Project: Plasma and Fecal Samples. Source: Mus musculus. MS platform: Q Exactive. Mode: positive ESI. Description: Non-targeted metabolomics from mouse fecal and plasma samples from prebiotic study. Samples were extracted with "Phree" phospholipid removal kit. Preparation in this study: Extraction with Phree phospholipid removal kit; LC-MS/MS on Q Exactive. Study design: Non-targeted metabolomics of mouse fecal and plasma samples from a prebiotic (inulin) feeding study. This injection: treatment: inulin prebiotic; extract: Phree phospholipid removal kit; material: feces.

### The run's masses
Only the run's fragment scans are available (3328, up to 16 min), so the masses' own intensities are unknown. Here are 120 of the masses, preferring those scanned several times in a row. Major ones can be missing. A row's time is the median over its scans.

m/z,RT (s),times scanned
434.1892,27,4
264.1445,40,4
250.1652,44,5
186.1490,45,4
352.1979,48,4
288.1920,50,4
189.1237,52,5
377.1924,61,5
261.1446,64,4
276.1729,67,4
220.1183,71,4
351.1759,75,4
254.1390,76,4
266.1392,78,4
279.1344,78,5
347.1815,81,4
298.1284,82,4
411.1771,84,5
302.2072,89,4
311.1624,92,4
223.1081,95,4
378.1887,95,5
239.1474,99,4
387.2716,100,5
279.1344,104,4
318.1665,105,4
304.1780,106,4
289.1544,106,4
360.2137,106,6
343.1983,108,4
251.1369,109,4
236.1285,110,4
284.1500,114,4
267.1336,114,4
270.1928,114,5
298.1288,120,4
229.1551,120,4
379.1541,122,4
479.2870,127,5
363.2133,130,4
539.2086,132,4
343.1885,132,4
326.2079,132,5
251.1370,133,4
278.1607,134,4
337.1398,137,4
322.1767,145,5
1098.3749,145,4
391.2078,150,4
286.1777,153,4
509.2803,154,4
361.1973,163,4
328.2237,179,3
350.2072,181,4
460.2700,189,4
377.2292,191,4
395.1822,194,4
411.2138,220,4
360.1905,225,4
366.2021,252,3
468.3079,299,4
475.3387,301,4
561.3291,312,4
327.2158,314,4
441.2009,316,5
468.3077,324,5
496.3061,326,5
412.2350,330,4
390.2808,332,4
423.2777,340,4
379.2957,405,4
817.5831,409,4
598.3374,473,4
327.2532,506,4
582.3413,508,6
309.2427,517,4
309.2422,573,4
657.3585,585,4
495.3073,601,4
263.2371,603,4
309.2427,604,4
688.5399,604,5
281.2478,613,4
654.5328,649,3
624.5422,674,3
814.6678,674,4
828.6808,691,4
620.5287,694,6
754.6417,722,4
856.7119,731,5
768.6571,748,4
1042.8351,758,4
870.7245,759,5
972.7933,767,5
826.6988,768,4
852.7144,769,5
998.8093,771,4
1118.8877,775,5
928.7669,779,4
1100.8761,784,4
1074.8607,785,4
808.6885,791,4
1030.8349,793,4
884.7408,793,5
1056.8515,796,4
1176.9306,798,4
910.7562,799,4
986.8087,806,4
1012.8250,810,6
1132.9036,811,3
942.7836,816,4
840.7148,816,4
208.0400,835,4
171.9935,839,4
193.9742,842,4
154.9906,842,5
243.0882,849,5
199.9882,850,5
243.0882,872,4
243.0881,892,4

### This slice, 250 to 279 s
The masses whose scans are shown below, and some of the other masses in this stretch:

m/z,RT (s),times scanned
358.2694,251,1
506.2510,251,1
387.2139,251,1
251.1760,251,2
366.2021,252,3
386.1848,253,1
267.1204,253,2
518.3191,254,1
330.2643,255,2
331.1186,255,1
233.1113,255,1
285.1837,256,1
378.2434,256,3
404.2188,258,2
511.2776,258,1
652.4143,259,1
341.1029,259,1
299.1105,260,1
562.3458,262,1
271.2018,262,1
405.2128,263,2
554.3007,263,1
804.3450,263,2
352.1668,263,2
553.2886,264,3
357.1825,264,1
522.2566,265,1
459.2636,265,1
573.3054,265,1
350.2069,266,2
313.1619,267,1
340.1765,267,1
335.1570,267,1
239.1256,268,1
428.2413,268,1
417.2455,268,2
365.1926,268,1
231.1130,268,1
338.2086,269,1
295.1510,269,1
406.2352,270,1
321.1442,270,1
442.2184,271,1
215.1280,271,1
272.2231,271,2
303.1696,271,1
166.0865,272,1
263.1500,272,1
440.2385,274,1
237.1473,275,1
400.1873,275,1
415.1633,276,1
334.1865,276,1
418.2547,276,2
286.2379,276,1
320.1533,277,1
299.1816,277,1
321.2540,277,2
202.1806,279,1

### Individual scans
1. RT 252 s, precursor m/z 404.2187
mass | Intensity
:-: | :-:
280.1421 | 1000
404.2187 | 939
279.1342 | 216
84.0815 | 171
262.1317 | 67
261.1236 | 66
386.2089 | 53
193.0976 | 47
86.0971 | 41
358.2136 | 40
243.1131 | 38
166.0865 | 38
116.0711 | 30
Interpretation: Level 4: C21H29N3O5 | [M+H]+.
Peaks: m/z 84.0815 C5H10N+; m/z 86.0971 C5H12N+; m/z 193.0976 C10H13N2O2+; m/z 261.1236 C14H17N2O3+; m/z 279.1342 C14H19N2O4+; m/z 280.1421 C14H20N2O4+•; m/z 358.2136 C20H28N3O3+; m/z 386.2089 C21H28N3O4+; m/z 404.2187 C21H30N3O5+ (precursor)

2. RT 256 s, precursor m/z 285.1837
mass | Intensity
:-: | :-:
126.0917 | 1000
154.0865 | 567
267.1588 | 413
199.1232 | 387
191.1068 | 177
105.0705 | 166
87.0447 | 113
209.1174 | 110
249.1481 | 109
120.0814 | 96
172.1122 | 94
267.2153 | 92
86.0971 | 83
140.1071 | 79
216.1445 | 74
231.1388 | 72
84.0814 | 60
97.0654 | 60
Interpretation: Fragments with one fitting formula: 120.0814 C8H10N+, 105.0705 C8H9+, 97.0654 C6H9O+, 87.0447 C4H7O2+, 86.0971 C5H12N+, 84.0814 C5H10N+.

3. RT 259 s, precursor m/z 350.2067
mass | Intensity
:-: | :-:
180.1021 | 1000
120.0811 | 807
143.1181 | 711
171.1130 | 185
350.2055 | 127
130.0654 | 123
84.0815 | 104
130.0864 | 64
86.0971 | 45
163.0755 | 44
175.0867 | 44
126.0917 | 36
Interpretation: C18H28N3O4+; most likely C18H27N3O4 as [M+H]+. No structure assigned. Confidence 0.97.
Peaks: m/z 84.0815 C5H10N+; m/z 86.0971 C5H12N+; m/z 120.0811 C8H10N+; m/z 130.0654 C9H8N+; m/z 130.0864 C6H12NO2+; m/z 143.1181 C7H15N2O+; m/z 163.0755 C10H11O2+; m/z 171.1130 C8H15N2O2+; m/z 175.0867 C10H11N2O+; m/z 180.1021 C10H14NO2+; m/z 350.2055 C18H28N3O4+ (precursor)

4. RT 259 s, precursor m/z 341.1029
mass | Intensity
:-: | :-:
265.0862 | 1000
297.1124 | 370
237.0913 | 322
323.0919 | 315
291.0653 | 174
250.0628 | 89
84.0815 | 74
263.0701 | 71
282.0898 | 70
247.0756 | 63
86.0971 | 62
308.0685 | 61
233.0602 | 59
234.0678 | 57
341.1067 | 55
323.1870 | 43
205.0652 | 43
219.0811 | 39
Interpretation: C19H17O6+; most likely C19H16O6 as [M+H]+. No structure assigned. Confidence 0.94.
Peaks: m/z 205.0652 C15H9O+; m/z 233.0602 C16H9O2+; m/z 237.0913 C16H13O2+; m/z 247.0756 C17H11O2+; m/z 263.0701 C17H11O3+; m/z 265.0862 C17H13O3+; m/z 291.0653 C18H11O4+; m/z 297.1124 C18H17O4+; m/z 323.0919 C19H15O5+; m/z 341.1067 C19H17O6+ (precursor)

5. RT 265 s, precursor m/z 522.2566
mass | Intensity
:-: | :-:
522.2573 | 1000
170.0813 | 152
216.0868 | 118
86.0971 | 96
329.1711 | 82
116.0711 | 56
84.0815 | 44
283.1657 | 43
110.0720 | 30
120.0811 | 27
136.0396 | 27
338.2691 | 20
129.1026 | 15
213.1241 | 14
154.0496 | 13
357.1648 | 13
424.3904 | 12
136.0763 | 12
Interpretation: Fragments with one fitting formula: 136.0763 C8H10NO+, 129.1026 C6H13N2O+, 120.0811 C8H10N+, 116.0711 C5H10NO2+, 86.0971 C5H12N+, 84.0815 C5H10N+.

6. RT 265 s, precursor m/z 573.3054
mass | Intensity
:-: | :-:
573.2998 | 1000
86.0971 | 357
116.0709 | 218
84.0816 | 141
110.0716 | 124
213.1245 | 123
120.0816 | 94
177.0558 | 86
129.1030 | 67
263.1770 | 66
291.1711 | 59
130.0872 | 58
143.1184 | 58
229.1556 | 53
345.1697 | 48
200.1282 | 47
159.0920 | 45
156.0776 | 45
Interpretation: Fragments with one fitting formula: 159.0920 C10H11N2+, 143.1184 C7H15N2O+, 130.0872 C6H12NO2+, 129.1030 C6H13N2O+, 120.0816 C8H10N+, 116.0709 C5H10NO2+, 110.0716 C5H8N3+, 86.0971 C5H12N+, 84.0816 C5H10N+.

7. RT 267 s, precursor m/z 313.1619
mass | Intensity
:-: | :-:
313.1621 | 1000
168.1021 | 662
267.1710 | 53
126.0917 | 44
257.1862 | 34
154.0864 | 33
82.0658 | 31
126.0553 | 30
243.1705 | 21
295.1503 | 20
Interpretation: Best ion formula, uncertain: C14H26NaO6+. This ion alone may not settle the call.

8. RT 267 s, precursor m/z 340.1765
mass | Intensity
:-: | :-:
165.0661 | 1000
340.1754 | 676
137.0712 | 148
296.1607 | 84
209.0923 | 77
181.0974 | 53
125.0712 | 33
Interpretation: Fragments with one fitting formula: 137.0712 C7H9N2O+. Ranked ion formulas (unconfirmed): C18H22N5O2+ 0.12.

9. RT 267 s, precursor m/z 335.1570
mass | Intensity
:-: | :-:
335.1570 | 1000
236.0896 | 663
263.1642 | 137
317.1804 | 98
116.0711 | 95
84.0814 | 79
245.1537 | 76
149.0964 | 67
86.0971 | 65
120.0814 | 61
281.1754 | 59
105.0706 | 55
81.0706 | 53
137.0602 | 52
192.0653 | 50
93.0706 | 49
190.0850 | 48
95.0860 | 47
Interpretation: Fragments with one fitting formula: 149.0964 C10H13O+, 120.0814 C8H10N+, 116.0711 C5H10NO2+, 105.0706 C8H9+, 95.0860 C7H11+, 93.0706 C7H9+, 86.0971 C5H12N+, 84.0814 C5H10N+, 81.0706 C6H9+.

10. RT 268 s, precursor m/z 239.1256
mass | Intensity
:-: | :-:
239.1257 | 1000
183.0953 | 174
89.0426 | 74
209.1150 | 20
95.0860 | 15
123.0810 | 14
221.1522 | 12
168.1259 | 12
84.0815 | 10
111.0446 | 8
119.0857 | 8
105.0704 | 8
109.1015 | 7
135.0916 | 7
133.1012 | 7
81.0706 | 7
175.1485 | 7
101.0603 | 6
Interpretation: Best ion formula, uncertain: C11H20NaO4+. This scan alone may not settle the call.

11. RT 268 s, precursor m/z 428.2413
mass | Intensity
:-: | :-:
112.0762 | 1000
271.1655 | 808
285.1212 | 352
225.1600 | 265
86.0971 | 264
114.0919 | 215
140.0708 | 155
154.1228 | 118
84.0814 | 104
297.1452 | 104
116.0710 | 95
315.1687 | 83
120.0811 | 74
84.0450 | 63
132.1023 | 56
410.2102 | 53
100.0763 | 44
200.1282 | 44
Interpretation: Fragments with one fitting formula: 132.1023 C6H14NO2+, 120.0811 C8H10N+, 116.0710 C5H10NO2+, 114.0919 C6H12NO+, 112.0762 C6H10NO+, 86.0971 C5H12N+, 84.0814 C5H10N+, 84.0450 C4H6NO+.

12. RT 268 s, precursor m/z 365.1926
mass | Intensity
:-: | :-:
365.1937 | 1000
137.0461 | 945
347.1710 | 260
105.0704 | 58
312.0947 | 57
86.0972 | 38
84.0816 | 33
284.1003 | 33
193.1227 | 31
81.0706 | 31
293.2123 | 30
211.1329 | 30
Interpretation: Fragments with one fitting formula: 137.0461 C5H5N4O+, 105.0704 C8H9+. Ranked ion formulas (unconfirmed): C16H33N2O3S2+ 0.10.

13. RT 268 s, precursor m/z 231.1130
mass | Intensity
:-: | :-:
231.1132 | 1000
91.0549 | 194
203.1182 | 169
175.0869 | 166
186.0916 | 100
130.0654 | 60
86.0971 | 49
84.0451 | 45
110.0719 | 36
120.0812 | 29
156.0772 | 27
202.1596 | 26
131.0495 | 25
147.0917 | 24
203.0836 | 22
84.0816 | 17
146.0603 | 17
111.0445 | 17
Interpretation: The ion is C13H15N2O2+. Confidence 0.99.
Candidates, with the chance of each: 3-benzyl-6-(2-hydroxyethyl)piperazine-2,5-dione, O=C1NC(Cc2ccccc2)C(=O)NC1CCO as [M+H-H2O]+: 0.12; O=C1NC2CCC(=O)N2C1Cc1ccccc1 as [M+H]+: 0.06; none of these: 0.82
Peaks: m/z 84.0451 C4H6NO+; m/z 84.0816 C5H10N+; m/z 91.0549 C7H7+; m/z 111.0445 C6H7O2+; m/z 120.0812 C8H10N+; m/z 130.0654 C9H8N+; m/z 131.0495 C9H7O+; m/z 146.0603 C9H8NO+; m/z 147.0917 C9H11N2+; m/z 175.0869 C10H11N2O+; m/z 186.0916 C12H12NO+; m/z 203.1182 C12H15N2O+; m/z 231.1132 C13H15N2O2+ (precursor)

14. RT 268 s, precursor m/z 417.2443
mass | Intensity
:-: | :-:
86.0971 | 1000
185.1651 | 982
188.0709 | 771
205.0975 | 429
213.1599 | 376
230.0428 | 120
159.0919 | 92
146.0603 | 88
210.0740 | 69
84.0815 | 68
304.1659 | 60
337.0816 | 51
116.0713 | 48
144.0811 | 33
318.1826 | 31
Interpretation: Fragments with one fitting formula: 159.0919 C10H11N2+, 86.0971 C5H12N+, 84.0815 C5H10N+.

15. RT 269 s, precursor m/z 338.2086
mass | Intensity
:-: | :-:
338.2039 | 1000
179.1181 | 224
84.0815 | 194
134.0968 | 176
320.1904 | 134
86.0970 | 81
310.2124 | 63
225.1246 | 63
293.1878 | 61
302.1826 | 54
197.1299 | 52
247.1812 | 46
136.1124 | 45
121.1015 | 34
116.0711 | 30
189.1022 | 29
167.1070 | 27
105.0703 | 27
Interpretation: Precursor loses CH3NO to 293.1878. Fragments with one fitting formula: 136.1124 C9H14N+, 134.0968 C9H12N+, 121.1015 C9H13+, 116.0711 C5H10NO2+, 105.0703 C8H9+, 86.0970 C5H12N+, 84.0815 C5H10N+. Ranked ion formulas (unconfirmed): C17H28N3O4+ 0.42.

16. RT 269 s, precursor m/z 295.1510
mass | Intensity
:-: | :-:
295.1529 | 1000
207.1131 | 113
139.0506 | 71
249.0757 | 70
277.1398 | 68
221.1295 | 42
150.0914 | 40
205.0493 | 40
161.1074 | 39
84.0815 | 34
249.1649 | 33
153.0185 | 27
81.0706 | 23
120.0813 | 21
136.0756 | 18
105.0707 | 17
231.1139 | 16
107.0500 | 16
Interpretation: Precursor loses H2O to 277.1398. Fragments with one fitting formula: 105.0707 C8H9+, 84.0815 C5H10N+, 81.0706 C6H9+.

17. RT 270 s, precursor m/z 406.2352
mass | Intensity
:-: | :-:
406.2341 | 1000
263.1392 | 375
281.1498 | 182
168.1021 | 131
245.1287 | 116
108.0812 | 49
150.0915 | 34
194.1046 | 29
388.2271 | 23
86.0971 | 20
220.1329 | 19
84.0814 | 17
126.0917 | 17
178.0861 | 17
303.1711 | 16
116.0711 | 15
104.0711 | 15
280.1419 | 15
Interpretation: Fragments with one fitting formula: 108.0812 C7H10N+, 86.0971 C5H12N+. Ranked ion formulas (unconfirmed): C21H32N3O5+ 0.12.

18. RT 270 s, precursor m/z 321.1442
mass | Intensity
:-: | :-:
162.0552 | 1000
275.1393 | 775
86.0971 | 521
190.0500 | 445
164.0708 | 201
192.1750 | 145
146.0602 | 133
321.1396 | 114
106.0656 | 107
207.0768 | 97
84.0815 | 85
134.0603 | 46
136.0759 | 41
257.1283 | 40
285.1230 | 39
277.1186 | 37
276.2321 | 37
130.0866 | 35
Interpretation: C16H21N2O5+; most likely C16H20N2O5 as [M+H]+. No structure assigned. Confidence 0.80. Likely class: Carboxylic acids and derivatives. This scan alone may not settle the call.
Peaks: m/z 84.0815 C5H10N+; m/z 86.0971 C5H12N+; m/z 106.0656 C7H8N+; m/z 134.0603 C8H8NO+; m/z 136.0759 C8H10NO+; m/z 146.0602 C9H8NO+; m/z 162.0552 C9H8NO2+; m/z 164.0708 C9H10NO2+; m/z 190.0500 C10H8NO3+; m/z 207.0768 C10H11N2O3+; m/z 257.1283 C15H17N2O2+; m/z 275.1393 C15H19N2O3+

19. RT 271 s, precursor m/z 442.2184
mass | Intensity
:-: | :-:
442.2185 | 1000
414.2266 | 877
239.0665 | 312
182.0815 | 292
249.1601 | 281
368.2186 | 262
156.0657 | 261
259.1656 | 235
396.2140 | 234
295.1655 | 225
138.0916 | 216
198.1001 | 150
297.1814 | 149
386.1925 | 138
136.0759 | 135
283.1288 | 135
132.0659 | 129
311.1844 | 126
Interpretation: Precursor loses CH2O2 to 396.2140, C2H2O3 to 368.2186. Fragments with one fitting formula: 138.0916 C8H12NO+, 136.0759 C8H10NO+, 132.0659 C5H10NO3+.

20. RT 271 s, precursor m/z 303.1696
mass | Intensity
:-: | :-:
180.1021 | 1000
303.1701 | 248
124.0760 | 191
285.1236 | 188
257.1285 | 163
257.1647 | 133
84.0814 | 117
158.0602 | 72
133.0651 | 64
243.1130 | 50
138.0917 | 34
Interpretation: C17H23N2O3+; most likely C17H22N2O3 as [M+H]+. No structure assigned. Confidence 0.73.
Peaks: m/z 84.0814 C5H10N+; m/z 124.0760 C7H10NO+; m/z 133.0651 C9H9O+; m/z 158.0602 C10H8NO+; m/z 180.1021 C10H14NO2+; m/z 243.1130 C14H15N2O2+; m/z 257.1285 C15H17N2O2+; m/z 257.1647 C16H21N2O+; m/z 303.1701 C17H23N2O3+ (precursor)

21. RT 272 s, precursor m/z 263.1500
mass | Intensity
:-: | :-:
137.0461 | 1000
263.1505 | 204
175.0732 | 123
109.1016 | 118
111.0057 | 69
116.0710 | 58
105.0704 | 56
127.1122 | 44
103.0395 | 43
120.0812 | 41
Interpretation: Best ion formula, uncertain: C12H23O6+. This scan alone may not settle the call. Some main peaks are unassigned, so the spectrum may be mixed.

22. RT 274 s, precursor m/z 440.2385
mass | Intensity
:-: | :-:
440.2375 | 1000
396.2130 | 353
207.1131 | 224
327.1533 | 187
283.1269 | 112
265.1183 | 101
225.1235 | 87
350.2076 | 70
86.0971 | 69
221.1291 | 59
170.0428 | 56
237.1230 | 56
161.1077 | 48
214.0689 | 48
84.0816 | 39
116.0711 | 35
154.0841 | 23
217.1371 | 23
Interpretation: Fragments with one fitting formula: 161.1077 C10H13N2+, 116.0711 C5H10NO2+, 86.0971 C5H12N+, 84.0816 C5H10N+.

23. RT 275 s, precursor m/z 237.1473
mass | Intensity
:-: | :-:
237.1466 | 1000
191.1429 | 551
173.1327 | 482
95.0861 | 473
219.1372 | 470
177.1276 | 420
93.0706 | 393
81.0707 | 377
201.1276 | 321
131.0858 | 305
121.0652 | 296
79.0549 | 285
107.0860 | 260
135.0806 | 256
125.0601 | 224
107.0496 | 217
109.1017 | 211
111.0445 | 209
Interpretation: Precursor loses H2O to 219.1372, 2 H2O to 201.1276, CH2O2 to 191.1429. Fragments with one fitting formula: 173.1327 C13H17+, 135.0806 C9H11O+, 131.0858 C10H11+, 125.0601 C7H9O2+, 121.0652 C8H9O+, 111.0445 C6H7O2+, 109.1017 C8H13+, 107.0860 C8H11+, 107.0496 C7H7O+, 95.0861 C7H11+, 93.0706 C7H9+, 81.0707 C6H9+, 79.0549 C6H7+.

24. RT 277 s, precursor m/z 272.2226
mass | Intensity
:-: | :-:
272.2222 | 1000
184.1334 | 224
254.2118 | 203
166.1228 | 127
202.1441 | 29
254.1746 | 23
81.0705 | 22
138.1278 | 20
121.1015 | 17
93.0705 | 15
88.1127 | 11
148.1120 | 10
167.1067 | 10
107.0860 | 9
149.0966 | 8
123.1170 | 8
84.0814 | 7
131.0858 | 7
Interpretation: C15H30NO3+; most likely C15H29NO3 as [M+H]+. No structure assigned. Confidence 0.92.
Candidates for C15H29NO3 [M+H]+, with the chance of each: CCC(C)CNC(=O)CCCCCCCCC(=O)O (in silico): 0.11; CCCCCNC(=O)CCCCCCCCC(=O)O (in silico): 0.04; none of these: 0.85
Peaks: m/z 81.0705 C6H9+; m/z 88.1127 C5H14N+; m/z 93.0705 C7H9+; m/z 107.0860 C8H11+; m/z 121.1015 C9H13+; m/z 138.1278 C9H16N+; m/z 148.1120 C10H14N+; m/z 184.1334 C10H18NO2+; m/z 202.1441 C10H20NO3+; m/z 254.2118 C15H28NO2+; m/z 272.2222 C15H30NO3+ (precursor)

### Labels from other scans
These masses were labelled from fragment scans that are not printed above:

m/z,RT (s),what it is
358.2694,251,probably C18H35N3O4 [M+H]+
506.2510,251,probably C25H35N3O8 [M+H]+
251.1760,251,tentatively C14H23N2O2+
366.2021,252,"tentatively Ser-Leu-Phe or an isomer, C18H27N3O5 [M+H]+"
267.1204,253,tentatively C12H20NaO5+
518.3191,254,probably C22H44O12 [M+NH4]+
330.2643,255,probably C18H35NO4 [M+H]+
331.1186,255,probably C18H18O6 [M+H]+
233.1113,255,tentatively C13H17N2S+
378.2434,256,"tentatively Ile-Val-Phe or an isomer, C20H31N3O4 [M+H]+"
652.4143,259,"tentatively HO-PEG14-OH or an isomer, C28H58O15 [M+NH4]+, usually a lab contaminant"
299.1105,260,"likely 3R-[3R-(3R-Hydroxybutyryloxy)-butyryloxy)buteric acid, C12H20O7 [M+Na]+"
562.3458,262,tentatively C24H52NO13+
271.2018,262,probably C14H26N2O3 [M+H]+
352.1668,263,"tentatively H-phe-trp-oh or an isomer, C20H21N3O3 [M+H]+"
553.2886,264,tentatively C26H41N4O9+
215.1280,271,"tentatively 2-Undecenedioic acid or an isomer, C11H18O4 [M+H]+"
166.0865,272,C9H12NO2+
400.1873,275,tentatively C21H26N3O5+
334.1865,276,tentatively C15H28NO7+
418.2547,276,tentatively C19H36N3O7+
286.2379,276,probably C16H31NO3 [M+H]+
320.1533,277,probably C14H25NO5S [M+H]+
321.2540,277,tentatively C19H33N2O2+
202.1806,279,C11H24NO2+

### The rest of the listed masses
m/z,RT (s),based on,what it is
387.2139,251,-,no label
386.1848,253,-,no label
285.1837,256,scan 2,no label
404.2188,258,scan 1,probably C21H29N3O5 [M+H]+
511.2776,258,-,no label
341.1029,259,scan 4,probably C19H16O6 [M+H]+
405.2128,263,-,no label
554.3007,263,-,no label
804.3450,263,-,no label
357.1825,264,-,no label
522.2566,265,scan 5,no label
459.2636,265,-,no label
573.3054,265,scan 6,no label
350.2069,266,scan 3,probably C18H27N3O4 [M+H]+
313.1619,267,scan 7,tentatively C14H26NaO6+
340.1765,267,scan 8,no label
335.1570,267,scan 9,no label
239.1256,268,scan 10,tentatively C11H20NaO4+
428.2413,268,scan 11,no label
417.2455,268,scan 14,no label
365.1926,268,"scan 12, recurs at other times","no label (perhaps background, or a peak's tail)"
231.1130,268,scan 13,C13H15N2O2+
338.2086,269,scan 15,no label
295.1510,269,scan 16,no label
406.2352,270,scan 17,no label
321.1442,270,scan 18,probably C16H20N2O5 [M+H]+
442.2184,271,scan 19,no label
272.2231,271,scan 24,probably C15H29NO3 [M+H]+
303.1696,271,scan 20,probably C17H22N2O3 [M+H]+
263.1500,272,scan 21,tentatively C12H23O6+ (the spectrum may be mixed)
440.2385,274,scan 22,no label
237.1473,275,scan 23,no label
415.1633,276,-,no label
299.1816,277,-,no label